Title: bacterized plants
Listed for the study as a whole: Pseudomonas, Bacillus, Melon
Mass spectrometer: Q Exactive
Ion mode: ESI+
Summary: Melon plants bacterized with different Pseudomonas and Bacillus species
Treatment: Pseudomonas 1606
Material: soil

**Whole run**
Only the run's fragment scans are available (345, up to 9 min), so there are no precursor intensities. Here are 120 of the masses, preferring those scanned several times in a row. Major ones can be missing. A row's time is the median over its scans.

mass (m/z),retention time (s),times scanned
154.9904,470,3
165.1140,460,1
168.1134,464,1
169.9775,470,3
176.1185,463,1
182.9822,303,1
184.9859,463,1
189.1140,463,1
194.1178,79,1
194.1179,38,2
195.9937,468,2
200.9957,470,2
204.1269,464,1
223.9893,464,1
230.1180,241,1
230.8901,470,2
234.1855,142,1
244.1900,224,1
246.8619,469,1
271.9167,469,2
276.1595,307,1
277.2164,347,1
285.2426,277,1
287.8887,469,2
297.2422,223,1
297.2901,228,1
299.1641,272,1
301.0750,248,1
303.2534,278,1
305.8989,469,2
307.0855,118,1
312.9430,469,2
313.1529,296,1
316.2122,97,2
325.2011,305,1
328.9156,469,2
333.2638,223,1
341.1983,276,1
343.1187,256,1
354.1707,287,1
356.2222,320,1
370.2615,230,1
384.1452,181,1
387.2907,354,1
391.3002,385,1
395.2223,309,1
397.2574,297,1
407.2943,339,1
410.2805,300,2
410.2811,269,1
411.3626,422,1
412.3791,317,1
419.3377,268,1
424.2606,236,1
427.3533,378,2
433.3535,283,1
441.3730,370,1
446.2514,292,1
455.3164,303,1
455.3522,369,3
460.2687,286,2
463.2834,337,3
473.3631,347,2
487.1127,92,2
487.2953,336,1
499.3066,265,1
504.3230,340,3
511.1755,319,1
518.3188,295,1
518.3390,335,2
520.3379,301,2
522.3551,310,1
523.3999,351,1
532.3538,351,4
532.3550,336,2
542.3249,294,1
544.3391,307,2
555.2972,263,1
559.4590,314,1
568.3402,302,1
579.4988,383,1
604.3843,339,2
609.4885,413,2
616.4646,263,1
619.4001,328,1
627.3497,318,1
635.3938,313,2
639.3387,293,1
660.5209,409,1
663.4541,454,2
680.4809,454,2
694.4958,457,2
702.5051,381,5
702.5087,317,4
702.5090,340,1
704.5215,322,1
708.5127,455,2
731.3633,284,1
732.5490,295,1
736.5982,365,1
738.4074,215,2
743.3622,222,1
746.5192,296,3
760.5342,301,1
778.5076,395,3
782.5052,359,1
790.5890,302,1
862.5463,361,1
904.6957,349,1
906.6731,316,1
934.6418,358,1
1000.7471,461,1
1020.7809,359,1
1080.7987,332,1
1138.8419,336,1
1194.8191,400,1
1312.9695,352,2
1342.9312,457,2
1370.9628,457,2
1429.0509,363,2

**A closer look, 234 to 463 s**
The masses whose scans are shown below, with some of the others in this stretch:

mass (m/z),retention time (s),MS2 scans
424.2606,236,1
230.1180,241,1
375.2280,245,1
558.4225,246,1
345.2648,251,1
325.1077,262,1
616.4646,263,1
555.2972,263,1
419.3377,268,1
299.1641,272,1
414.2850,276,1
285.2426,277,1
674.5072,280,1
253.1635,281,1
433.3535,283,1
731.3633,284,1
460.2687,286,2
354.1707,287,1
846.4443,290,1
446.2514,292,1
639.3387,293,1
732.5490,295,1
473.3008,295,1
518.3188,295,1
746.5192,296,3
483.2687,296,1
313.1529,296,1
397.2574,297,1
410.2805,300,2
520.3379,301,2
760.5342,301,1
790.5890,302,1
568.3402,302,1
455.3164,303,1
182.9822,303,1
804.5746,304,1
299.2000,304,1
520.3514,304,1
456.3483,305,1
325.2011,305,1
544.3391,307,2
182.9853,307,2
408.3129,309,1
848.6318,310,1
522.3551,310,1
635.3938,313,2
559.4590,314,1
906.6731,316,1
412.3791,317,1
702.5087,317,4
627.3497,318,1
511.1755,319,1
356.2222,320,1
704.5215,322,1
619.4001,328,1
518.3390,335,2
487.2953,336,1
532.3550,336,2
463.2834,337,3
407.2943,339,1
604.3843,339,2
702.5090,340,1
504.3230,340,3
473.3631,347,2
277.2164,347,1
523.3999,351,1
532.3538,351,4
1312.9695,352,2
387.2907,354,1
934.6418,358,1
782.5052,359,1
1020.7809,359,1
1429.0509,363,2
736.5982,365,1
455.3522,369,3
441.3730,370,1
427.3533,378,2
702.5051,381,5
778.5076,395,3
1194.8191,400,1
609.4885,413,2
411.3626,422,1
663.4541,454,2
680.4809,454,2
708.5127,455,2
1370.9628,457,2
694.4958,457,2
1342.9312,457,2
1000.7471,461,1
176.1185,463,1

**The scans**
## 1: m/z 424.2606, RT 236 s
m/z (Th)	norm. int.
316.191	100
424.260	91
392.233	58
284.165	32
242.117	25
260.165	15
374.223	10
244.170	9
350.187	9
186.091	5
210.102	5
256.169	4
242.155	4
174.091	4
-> Likely formula C25H33N3O3 ([M+H]+, ion C25H34N3O3+). (p = 0.85).
Peaks:
  m/z 186.091 C12H12NO+
  m/z 210.102 C13H12N3+
  m/z 242.117 C15H16NO2+
  m/z 244.170 C16H22NO+
  m/z 256.169 C17H22NO+
  m/z 260.165 C16H22NO2+
  m/z 284.165 C18H22NO2+
  m/z 316.191 C19H26NO3+
  m/z 350.187 C21H24N3O2+
  m/z 374.223 C24H28N3O+
  m/z 392.233 C24H30N3O2+
  m/z 424.260 precursor

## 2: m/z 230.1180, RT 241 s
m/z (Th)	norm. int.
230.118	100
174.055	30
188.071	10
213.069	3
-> Likely formula C14H15NO2 ([M+H]+, ion C14H16NO2+). (p = 0.85).
Peaks:
  m/z 174.055 C10H8NO2+
  m/z 188.071 C11H10NO2+
  m/z 230.118 precursor

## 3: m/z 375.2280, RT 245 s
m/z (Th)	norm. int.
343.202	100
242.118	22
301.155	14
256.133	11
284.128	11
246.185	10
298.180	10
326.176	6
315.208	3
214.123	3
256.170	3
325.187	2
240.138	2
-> Likely formula C21H30N2O4 ([M+H]+, ion C21H31N2O4+). (p = 0.84).
Peaks:
  m/z 242.118 C15H16NO2+
  m/z 246.185 C16H24NO+
  m/z 256.133 C16H18NO2+
  m/z 298.180 C19H24NO2+
  m/z 301.155 C17H21N2O3+
  m/z 326.176 C20H24NO3+
  m/z 343.202 C20H27N2O3+

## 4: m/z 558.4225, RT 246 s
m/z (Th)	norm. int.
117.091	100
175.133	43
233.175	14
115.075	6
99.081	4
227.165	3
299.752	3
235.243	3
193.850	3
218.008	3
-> [M+NH4]+ of C27H56O10; best candidate, uncertain: PPG (9), CC(O)COC(C)COC(C)COC(C)COC(C)COC(C)COC(C)COC(C)COC(C)CO. (p = 0.66). Class: Organooxygen compounds.
Candidates for C27H56O10 [M+NH4]+, with the chance of each:
  PPG (9), CC(O)COC(C)COC(C)COC(C)COC(C)COC(C)COC(C)COC(C)COC(C)CO (66%)
  none of these (34%)
Peaks:
  m/z 115.075 C6H11O2+
  m/z 117.091 C6H13O2+
  m/z 175.133 C9H19O3+
  m/z 233.175 C12H25O4+

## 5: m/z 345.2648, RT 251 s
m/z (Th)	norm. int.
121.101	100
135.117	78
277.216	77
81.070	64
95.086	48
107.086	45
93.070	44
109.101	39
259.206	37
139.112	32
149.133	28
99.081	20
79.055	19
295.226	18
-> A weak lead: FA 18:1;O3 methyl ester, C19H36O5, [M+H]+. (p = 0.52).
Peaks:
  m/z 79.055 C6H7+
  m/z 81.070 C6H9+
  m/z 93.070 C7H9+
  m/z 95.086 C7H11+
  m/z 99.081 C6H11O+
  m/z 107.086 C8H11+
  m/z 109.101 C8H13+
  m/z 121.101 C9H13+
  m/z 135.117 C10H15+
  m/z 139.112 C9H15O+
  m/z 149.133 C11H17+
  m/z 259.206 C18H27O+
  m/z 277.216 C18H29O2+
  m/z 295.226 C18H31O3+

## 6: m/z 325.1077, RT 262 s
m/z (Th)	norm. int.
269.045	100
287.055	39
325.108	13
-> Likely formula C19H16O5 ([M+H]+, ion C19H17O5+). (p = 0.70).
Peaks:
  m/z 269.045 C15H9O5+
  m/z 325.108 precursor

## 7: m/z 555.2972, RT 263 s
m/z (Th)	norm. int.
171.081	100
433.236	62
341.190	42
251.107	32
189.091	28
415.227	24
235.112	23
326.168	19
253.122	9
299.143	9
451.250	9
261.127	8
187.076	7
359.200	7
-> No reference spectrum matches. No formula scored well.

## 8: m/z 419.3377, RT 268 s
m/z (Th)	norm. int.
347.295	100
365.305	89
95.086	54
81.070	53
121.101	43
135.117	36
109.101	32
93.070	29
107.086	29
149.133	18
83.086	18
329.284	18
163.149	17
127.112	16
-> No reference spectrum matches. Tentative formulas, best first: C23H47O6+ 0.86. Top candidate: [M+H]+ of C23H46O6. If C23H47O6+: assigned product ions: 365.305 C23H41O3+, 347.295 C23H39O2+, 329.284 C23H37O+, 163.149 C12H19+, 149.133 C11H17+, 135.117 C10H15+, 127.112 C8H15O+, 121.101 C9H13+, 109.101 C8H13+, 107.086 C8H11+, 95.086 C7H11+, 93.070 C7H9+, 83.086 C6H11+, 81.070 C6H9+. Neutral losses: 3 H2O to 365.305.

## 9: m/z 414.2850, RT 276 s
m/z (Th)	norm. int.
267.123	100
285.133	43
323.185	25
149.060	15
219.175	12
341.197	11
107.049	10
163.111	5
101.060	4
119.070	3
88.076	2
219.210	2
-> Composition C22H40NO6+; not identified further. Some main peaks are unassigned, so the spectrum may be mixed.

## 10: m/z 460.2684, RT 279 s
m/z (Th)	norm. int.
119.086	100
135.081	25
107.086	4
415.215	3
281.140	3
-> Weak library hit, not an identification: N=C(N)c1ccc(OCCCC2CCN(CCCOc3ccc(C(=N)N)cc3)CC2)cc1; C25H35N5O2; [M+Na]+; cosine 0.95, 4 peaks. Tentative formulas, best first: C26H38NO6+ 0.15. Small ions: 135.081 C9H11O+, 119.086 C9H11+.

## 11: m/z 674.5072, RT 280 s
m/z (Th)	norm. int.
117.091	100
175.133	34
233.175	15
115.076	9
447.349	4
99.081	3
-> [M+NH4]+ of C33H68O12, probably PPG (11), CC(O)COC(C)COC(C)COC(C)COC(C)COC(C)COC(C)COC(C)COC(C)COC(C)COC(C)CO. (p = 0.71). Class: Organooxygen compounds.
Candidates for C33H68O12 [M+NH4]+, with the chance of each:
  PPG (11), CC(O)COC(C)COC(C)COC(C)COC(C)COC(C)COC(C)COC(C)COC(C)COC(C)COC(C)CO (71%)
  none of these (29%)
Peaks:
  m/z 115.076 C6H11O2+
  m/z 117.091 C6H13O2+
  m/z 175.133 C9H19O3+
  m/z 233.175 C12H25O4+

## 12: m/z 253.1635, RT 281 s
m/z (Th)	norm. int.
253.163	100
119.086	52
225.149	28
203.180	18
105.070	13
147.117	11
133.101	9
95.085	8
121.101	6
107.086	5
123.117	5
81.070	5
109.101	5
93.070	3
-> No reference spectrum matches. No formula scored well. Small ions: 147.117 C11H15+, 133.101 C10H13+, 123.117 C9H15+, 121.101 C9H13+, 119.086 C9H11+, 109.101 C8H13+, 107.086 C8H11+, 105.070 C8H9+, 95.085 C7H11+, 93.070 C7H9+, 81.070 C6H9+.

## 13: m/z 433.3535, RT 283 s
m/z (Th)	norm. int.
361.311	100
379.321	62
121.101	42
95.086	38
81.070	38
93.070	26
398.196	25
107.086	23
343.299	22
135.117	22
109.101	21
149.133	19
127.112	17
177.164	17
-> Likely formula C24H48O6 ([M+H]+, ion C24H49O6+). (p = 0.72).
Candidates for C24H48O6 [M+H]+, with the chance of each:
  CCCCCCCC(O)C(O)CCC(O)C(O)CCCCCCCCCCC(=O)O (in silico) (6%)
  Tetrasclerol F, CCCCCCCCCC(O)C(O)CCC(O)C(O)CCCCCCCCC(=O)O (4%)
  none of these (90%)
Peaks:
  m/z 81.070 C6H9+
  m/z 93.070 C7H9+
  m/z 95.086 C7H11+
  m/z 107.086 C8H11+
  m/z 109.101 C8H13+
  m/z 121.101 C9H13+
  m/z 127.112 C8H15O+
  m/z 135.117 C10H15+
  m/z 149.133 C11H17+
  m/z 177.164 C13H21+
  m/z 343.299 C24H39O+
  m/z 361.311 C24H41O2+
  m/z 379.321 C24H43O3+

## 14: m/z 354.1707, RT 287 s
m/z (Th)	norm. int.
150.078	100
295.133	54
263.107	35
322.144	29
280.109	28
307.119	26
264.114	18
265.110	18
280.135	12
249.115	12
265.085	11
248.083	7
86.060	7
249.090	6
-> Composition C21H24NO4+; not identified further. (p = 0.97).
Peaks:
  m/z 86.060 C4H8NO+
  m/z 249.090 C17H13O2+
  m/z 249.115 C17H15NO+•
  m/z 263.107 C18H15O2+
  m/z 264.114 C18H16O2+•
  m/z 265.085 C17H13O3+
  m/z 265.110 C17H15NO2+•
  m/z 280.109 C18H16O3+•
  m/z 295.133 C19H19O3+
  m/z 307.119 C19H17NO3+•
  m/z 322.144 C20H20NO3+

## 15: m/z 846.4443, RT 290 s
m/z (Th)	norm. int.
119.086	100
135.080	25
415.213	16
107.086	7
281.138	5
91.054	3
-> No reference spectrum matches. No formula scored well. Small ions: 135.080 C9H11O+, 119.086 C9H11+, 107.086 C8H11+.

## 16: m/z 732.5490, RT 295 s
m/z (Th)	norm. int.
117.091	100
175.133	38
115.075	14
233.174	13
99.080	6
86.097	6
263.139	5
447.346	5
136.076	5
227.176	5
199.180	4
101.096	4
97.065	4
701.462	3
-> [M+NH4]+ of C36H74O13, probably PPG (12), CC(O)COC(C)COC(C)COC(C)COC(C)COC(C)COC(C)COC(C)COC(C)COC(C)COC(C)COC(C)CO. (p = 0.88). Class: Organooxygen compounds.
Candidates for C36H74O13 [M+NH4]+, with the chance of each:
  PPG (12), CC(O)COC(C)COC(C)COC(C)COC(C)COC(C)COC(C)COC(C)COC(C)COC(C)COC(C)COC(C)CO (88%)
  none of these (12%)
Peaks:
  m/z 99.080 C6H11O+
  m/z 101.096 C6H13O+
  m/z 115.075 C6H11O2+
  m/z 117.091 C6H13O2+
  m/z 175.133 C9H19O3+
  m/z 233.174 C12H25O4+

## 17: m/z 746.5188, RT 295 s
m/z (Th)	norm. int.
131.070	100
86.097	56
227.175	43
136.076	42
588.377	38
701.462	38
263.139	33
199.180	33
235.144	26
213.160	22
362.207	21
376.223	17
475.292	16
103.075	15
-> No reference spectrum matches. No formula scored well. Neutral losses: C2H7N to 701.462. Small ions: 136.076 C8H10NO+, 131.070 C6H11O3+, 103.075 C5H11O2+, 86.097 C5H12N+.

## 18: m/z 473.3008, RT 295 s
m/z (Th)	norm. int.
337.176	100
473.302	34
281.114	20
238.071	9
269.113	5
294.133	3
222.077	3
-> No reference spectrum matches. Tentative formulas, best first: C27H41N2O5+ 0.40.

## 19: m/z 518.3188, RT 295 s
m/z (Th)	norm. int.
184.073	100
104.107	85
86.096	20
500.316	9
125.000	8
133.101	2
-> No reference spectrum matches. No formula scored well. Small ions: 104.107 C5H14NO+, 86.096 C5H12N+.

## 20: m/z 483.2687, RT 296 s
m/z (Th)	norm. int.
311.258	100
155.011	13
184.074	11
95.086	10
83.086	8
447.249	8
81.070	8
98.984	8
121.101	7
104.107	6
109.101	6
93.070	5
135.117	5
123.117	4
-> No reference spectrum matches. No formula scored well. Small ions: 121.101 C9H13+, 109.101 C8H13+, 104.107 C5H14NO+, 95.086 C7H11+, 83.086 C6H11+, 81.070 C6H9+.

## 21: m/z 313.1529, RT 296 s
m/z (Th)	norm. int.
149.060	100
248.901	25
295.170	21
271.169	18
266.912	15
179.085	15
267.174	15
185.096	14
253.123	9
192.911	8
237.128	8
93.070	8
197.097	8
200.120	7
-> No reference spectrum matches. No formula scored well. Small ions: 93.070 C7H9+.

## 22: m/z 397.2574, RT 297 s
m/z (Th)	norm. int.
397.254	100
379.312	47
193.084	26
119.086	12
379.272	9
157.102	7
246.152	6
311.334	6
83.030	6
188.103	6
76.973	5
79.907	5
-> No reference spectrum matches. No formula scored well. Small ions: 157.102 C12H13+, 119.086 C9H11+.

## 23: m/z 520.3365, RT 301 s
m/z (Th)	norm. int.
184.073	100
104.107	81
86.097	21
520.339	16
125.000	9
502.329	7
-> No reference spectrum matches. Tentative formulas, best first: C24H52NNaO7P+ 0.37. Small ions: 104.107 C5H14NO+, 86.097 C5H12N+.

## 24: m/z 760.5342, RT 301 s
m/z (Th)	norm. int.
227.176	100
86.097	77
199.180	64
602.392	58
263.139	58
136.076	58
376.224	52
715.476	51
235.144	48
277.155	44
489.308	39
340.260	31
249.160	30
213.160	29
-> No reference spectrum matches. No formula scored well. Neutral losses: C2H7N to 715.476. Small ions: 136.076 C8H10NO+, 86.097 C5H12N+.

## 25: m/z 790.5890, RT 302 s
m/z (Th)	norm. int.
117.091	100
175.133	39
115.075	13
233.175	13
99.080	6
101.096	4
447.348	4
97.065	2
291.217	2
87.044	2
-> [M+NH4]+ of C39H80O14, probably CC(O)COC(C)COC(C)COC(C)COC(C)COC(C)COC(C)COC(C)COC(C)COC(C)COC(C)COC(C)COC(C)CO. (p = 0.76). Class: Organooxygen compounds.
Candidates for C39H80O14 [M+NH4]+, with the chance of each:
  CC(O)COC(C)COC(C)COC(C)COC(C)COC(C)COC(C)COC(C)COC(C)COC(C)COC(C)COC(C)COC(C)CO (76%)
  none of these (24%)
Peaks:
  m/z 99.080 C6H11O+
  m/z 101.096 C6H13O+
  m/z 115.075 C6H11O2+
  m/z 117.091 C6H13O2+
  m/z 175.133 C9H19O3+
  m/z 233.175 C12H25O4+

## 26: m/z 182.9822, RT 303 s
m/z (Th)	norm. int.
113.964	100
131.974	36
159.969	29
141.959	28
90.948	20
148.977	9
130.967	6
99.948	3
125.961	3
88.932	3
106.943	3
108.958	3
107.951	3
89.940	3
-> Reads as inorganic or metal-containing ion. (p = 0.80)

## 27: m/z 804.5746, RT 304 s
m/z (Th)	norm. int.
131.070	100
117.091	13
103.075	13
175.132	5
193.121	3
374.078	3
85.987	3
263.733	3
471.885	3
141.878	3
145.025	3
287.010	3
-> Ion formula probably C39H82NO15+. (p = 0.66).
Candidates for C39H78O15 [M+NH4]+, with the chance of each:
  CC(O)COC(C)COC(C)COC(C)COC(C)COC(C)COC(C)COC(C)COC(C)COC(C)COC(C)COC(C)COCCC(=O)O (8%)
  CC(O)COC(C)COC(C)COC(C)COC(C)COC(C)COC(C)COC(C)COC(C)COC(C)COC(C)COC(C)COC(C)C(=O)O (in silico) (6%)
  none of these (86%)
Peaks:
  m/z 103.075 C5H11O2+
  m/z 117.091 C6H13O2+
  m/z 131.070 C6H11O3+
  m/z 175.132 C9H19O3+

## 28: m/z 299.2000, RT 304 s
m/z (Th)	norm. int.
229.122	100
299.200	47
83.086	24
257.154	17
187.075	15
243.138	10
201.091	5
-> Likely formula C20H26O2 ([M+H]+, ion C20H27O2+). (p = 0.72).
Candidates for C20H26O2 [M+H]+, with the chance of each:
  CC(C)=CCCc1c(C)ccc2cc(C(C)C)c(O)c(O)c12 (21%)
  Cc1ccc2cc(C(C)C)c(O)c3c2c1CCCC(C)(C)O3 (18%)
  Cc1c2c(cc3cc(C(C)C)c(O)c(O)c13)C(C)(C)CCC2 (7%)
  CC(C)c1cc2c(c3c1OCO3)C1(C)CCCC(C)(C)C1=C2 (5%)
  CC(C)c1c(O)ccc2c1C(=O)C=C1C(C)(C)CCCC12C (4%)
  none of these (45%)
Peaks:
  m/z 83.086 C6H11+
  m/z 187.075 C12H11O2+
  m/z 201.091 C13H13O2+
  m/z 229.122 C15H17O2+
  m/z 243.138 C16H19O2+
  m/z 257.154 C17H21O2+
  m/z 299.200 precursor

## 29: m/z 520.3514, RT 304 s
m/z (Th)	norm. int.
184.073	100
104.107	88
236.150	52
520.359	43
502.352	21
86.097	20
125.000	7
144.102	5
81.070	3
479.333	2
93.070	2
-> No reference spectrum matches. No formula scored well. Small ions: 144.102 C7H14NO2+, 104.107 C5H14NO+, 86.097 C5H12N+.

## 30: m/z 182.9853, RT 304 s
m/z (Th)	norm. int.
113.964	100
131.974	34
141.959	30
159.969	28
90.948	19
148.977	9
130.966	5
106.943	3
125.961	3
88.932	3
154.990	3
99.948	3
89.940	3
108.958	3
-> Reads as inorganic or metal-containing ion. (p = 0.80)

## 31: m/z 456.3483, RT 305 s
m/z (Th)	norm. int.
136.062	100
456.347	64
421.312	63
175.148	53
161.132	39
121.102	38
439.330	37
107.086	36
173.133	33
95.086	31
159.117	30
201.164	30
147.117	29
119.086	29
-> Ion formula probably C29H46NO3+. (p = 0.82).
Peaks:
  m/z 95.086 C7H11+
  m/z 107.086 C8H11+
  m/z 119.086 C9H11+
  m/z 121.102 C9H13+
  m/z 147.117 C11H15+
  m/z 159.117 C12H15+
  m/z 161.132 C12H17+
  m/z 173.133 C13H17+
  m/z 175.148 C13H19+
  m/z 201.164 C15H21+
  m/z 421.312 C29H41O2+
  m/z 456.347 precursor

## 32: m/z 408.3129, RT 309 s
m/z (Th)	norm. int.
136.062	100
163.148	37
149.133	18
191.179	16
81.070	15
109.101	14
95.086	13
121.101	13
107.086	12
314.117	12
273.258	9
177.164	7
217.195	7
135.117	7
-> Likely formula C25H37N5 ([M+H]+, ion C25H38N5+). (p = 0.87).
Candidates for C25H37N5 [M+H]+, with the chance of each:
  C=C1CCC2C(C)(C)CCCC2(C)C1CCC(C)=CCn1cnc2ncnc(N)c21 (in silico) (7%)
  CC(C)=CCCC(C)=CCCC(C)=CCCC(C)=CCn1cnc2ncnc(N)c21 (5%)
  CC(=CCn1cnc2ncnc(N)c21)CCC1(C)C(C)CCC2(C)C(C)=CCCC21 (in silico) (4%)
  CC(=CCn1cnc2ncnc(N)c21)CCC1(C)C2=CCCC(C)(C)C2CCC1C (in silico) (3%)
  none of these (81%)
Peaks:
  m/z 81.070 C6H9+
  m/z 95.086 C7H11+
  m/z 107.086 C8H11+
  m/z 109.101 C8H13+
  m/z 121.101 C9H13+
  m/z 135.117 C10H15+
  m/z 136.062 C5H6N5+
  m/z 149.133 C11H17+
  m/z 163.148 C12H19+
  m/z 177.164 C13H21+
  m/z 191.179 C14H23+
  m/z 217.195 C16H25+
  m/z 273.258 C20H33+

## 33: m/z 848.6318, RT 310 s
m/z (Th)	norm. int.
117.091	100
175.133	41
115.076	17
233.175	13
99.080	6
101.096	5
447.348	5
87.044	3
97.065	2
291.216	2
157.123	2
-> [M+NH4]+ of C42H86O15, probably CC(O)COC(C)COC(C)COC(C)COC(C)COC(C)COC(C)COC(C)COC(C)COC(C)COC(C)COC(C)COC(C)COC(C)CO. (p = 0.78). Class: Organooxygen compounds.
Candidates for C42H86O15 [M+NH4]+, with the chance of each:
  CC(O)COC(C)COC(C)COC(C)COC(C)COC(C)COC(C)COC(C)COC(C)COC(C)COC(C)COC(C)COC(C)COC(C)CO (78%)
  none of these (22%)
Peaks:
  m/z 99.080 C6H11O+
  m/z 101.096 C6H13O+
  m/z 115.076 C6H11O2+
  m/z 117.091 C6H13O2+
  m/z 175.133 C9H19O3+
  m/z 233.175 C12H25O4+
  m/z 447.348 C28H47O4+

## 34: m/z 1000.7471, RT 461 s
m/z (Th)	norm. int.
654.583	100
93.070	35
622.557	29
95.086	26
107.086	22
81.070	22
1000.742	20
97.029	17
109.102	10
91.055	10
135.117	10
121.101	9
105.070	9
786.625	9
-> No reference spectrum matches. No formula scored well. Small ions: 135.117 C10H15+, 121.101 C9H13+, 109.102 C8H13+, 107.086 C8H11+, 105.070 C8H9+, 97.029 C5H5O2+, 95.086 C7H11+, 93.070 C7H9+, 91.055 C7H7+, 81.070 C6H9+.

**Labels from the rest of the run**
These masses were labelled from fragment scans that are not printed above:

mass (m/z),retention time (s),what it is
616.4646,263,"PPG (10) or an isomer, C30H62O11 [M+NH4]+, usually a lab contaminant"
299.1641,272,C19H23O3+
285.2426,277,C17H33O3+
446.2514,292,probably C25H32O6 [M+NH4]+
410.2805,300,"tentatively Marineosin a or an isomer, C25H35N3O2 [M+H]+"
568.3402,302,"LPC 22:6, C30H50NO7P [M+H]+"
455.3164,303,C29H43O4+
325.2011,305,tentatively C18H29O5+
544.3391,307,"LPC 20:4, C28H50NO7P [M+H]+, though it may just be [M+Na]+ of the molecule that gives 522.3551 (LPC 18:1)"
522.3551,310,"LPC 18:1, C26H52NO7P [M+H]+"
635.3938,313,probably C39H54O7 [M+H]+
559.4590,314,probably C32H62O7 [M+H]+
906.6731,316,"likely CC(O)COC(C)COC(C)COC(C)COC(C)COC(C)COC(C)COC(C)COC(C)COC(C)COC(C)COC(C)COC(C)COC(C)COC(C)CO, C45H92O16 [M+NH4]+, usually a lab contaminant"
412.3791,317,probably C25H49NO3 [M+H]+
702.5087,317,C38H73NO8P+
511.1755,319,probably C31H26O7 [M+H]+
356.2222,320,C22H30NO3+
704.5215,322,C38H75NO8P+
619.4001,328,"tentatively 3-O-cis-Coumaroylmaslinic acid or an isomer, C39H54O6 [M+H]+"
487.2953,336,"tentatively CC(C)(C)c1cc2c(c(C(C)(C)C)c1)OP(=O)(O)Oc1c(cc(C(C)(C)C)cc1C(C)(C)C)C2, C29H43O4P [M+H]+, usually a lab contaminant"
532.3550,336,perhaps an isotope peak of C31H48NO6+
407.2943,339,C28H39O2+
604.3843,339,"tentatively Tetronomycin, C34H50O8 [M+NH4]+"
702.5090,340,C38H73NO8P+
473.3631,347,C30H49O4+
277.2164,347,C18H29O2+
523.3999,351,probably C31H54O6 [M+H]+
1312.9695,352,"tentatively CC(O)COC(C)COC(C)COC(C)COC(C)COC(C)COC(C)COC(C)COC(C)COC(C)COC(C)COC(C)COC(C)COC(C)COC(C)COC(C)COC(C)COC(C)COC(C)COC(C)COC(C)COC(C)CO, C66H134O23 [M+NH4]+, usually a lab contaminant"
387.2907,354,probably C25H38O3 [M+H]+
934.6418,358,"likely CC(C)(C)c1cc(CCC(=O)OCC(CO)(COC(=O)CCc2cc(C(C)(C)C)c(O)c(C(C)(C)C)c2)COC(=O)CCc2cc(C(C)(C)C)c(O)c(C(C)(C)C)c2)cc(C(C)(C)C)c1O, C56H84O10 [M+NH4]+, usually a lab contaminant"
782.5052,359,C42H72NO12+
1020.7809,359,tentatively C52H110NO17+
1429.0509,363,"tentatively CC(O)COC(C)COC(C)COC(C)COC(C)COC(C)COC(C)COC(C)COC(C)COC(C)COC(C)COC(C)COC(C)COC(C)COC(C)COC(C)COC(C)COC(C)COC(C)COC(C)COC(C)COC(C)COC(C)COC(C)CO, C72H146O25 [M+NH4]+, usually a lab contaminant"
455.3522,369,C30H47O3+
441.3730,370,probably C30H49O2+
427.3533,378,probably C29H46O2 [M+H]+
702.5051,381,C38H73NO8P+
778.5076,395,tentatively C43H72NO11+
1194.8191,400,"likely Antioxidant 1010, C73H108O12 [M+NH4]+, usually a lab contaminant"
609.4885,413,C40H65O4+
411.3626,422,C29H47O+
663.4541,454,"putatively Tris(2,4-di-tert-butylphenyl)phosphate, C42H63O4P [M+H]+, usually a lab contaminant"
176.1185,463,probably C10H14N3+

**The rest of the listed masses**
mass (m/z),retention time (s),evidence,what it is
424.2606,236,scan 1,probably C25H33N3O3 [M+H]+
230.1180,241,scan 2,probably C14H15NO2 [M+H]+
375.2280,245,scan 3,probably C21H30N2O4 [M+H]+
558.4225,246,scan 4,"tentatively PPG (9), C27H56O10 [M+NH4]+, usually a lab contaminant"
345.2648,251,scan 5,"tentatively FA 18:1;O3 methyl ester, C19H36O5 [M+H]+"
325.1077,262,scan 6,probably C19H16O5 [M+H]+
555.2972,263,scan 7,unlabelled
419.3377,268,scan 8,unlabelled
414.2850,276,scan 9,probably C22H40NO6+ (the spectrum may be mixed)
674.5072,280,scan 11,"likely PPG (11), C33H68O12 [M+NH4]+, usually a lab contaminant"
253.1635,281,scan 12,unlabelled
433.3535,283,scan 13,probably C24H48O6 [M+H]+
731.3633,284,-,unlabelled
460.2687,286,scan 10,unlabelled
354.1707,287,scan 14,C21H24NO4+
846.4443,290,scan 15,unlabelled
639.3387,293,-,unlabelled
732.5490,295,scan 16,"likely PPG (12), C36H74O13 [M+NH4]+, usually a lab contaminant"
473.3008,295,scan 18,unlabelled
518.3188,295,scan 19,unlabelled
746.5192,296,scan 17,unlabelled
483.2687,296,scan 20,unlabelled
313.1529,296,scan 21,unlabelled
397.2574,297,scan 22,unlabelled
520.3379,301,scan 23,unlabelled
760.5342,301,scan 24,unlabelled
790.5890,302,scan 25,"likely CC(O)COC(C)COC(C)COC(C)COC(C)COC(C)COC(C)COC(C)COC(C)COC(C)COC(C)COC(C)COC(C)CO, C39H80O14 [M+NH4]+, usually a lab contaminant"
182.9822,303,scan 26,probably an inorganic or metal-containing ion
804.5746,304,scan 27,tentatively C39H82NO15+
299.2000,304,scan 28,probably C20H26O2 [M+H]+
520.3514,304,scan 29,unlabelled
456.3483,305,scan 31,tentatively C29H46NO3+
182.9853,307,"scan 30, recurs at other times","probably an inorganic or metal-containing ion (perhaps background, or a peak's tail)"
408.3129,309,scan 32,probably C25H37N5 [M+H]+
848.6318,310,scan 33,"likely CC(O)COC(C)COC(C)COC(C)COC(C)COC(C)COC(C)COC(C)COC(C)COC(C)COC(C)COC(C)COC(C)COC(C)CO, C42H86O15 [M+NH4]+, usually a lab contaminant"
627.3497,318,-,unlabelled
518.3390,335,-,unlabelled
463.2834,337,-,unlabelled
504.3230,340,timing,"probably [M+NH4]+ of the molecule that gives 487.2953 (C29H43O4P), usually a lab contaminant"
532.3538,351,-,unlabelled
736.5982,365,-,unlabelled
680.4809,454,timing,"probably [M+NH4]+ of the molecule that gives 663.4541 (putatively Tris(2,4-di-tert-butylphenyl)phosphate), usually a lab contaminant"
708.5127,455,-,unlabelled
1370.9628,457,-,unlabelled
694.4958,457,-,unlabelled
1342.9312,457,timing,"probably [2M+NH4]+ of the molecule that gives 663.4541 (putatively Tris(2,4-di-tert-butylphenyl)phosphate), usually a lab contaminant"
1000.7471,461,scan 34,unlabelled

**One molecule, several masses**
- At 336 s, 2 masses probably come from one molecule, tentatively CC(C)(C)c1cc2c(c(C(C)(C)C)c1)OP(=O)(O)Oc1c(cc(C(C)(C)C)cc1C(C)(C)C)C2 (C29H43O4P), usually a lab contaminant: 487.2953 [M+H]+ and 504.3230 [M+NH4]+.
- At 454 s, 3 masses probably come from one molecule, putatively Tris(2,4-di-tert-butylphenyl)phosphate (C42H63O4P), usually a lab contaminant: 663.4541 [M+H]+, 680.4809 [M+NH4]+ and 1342.9312 [2M+NH4]+.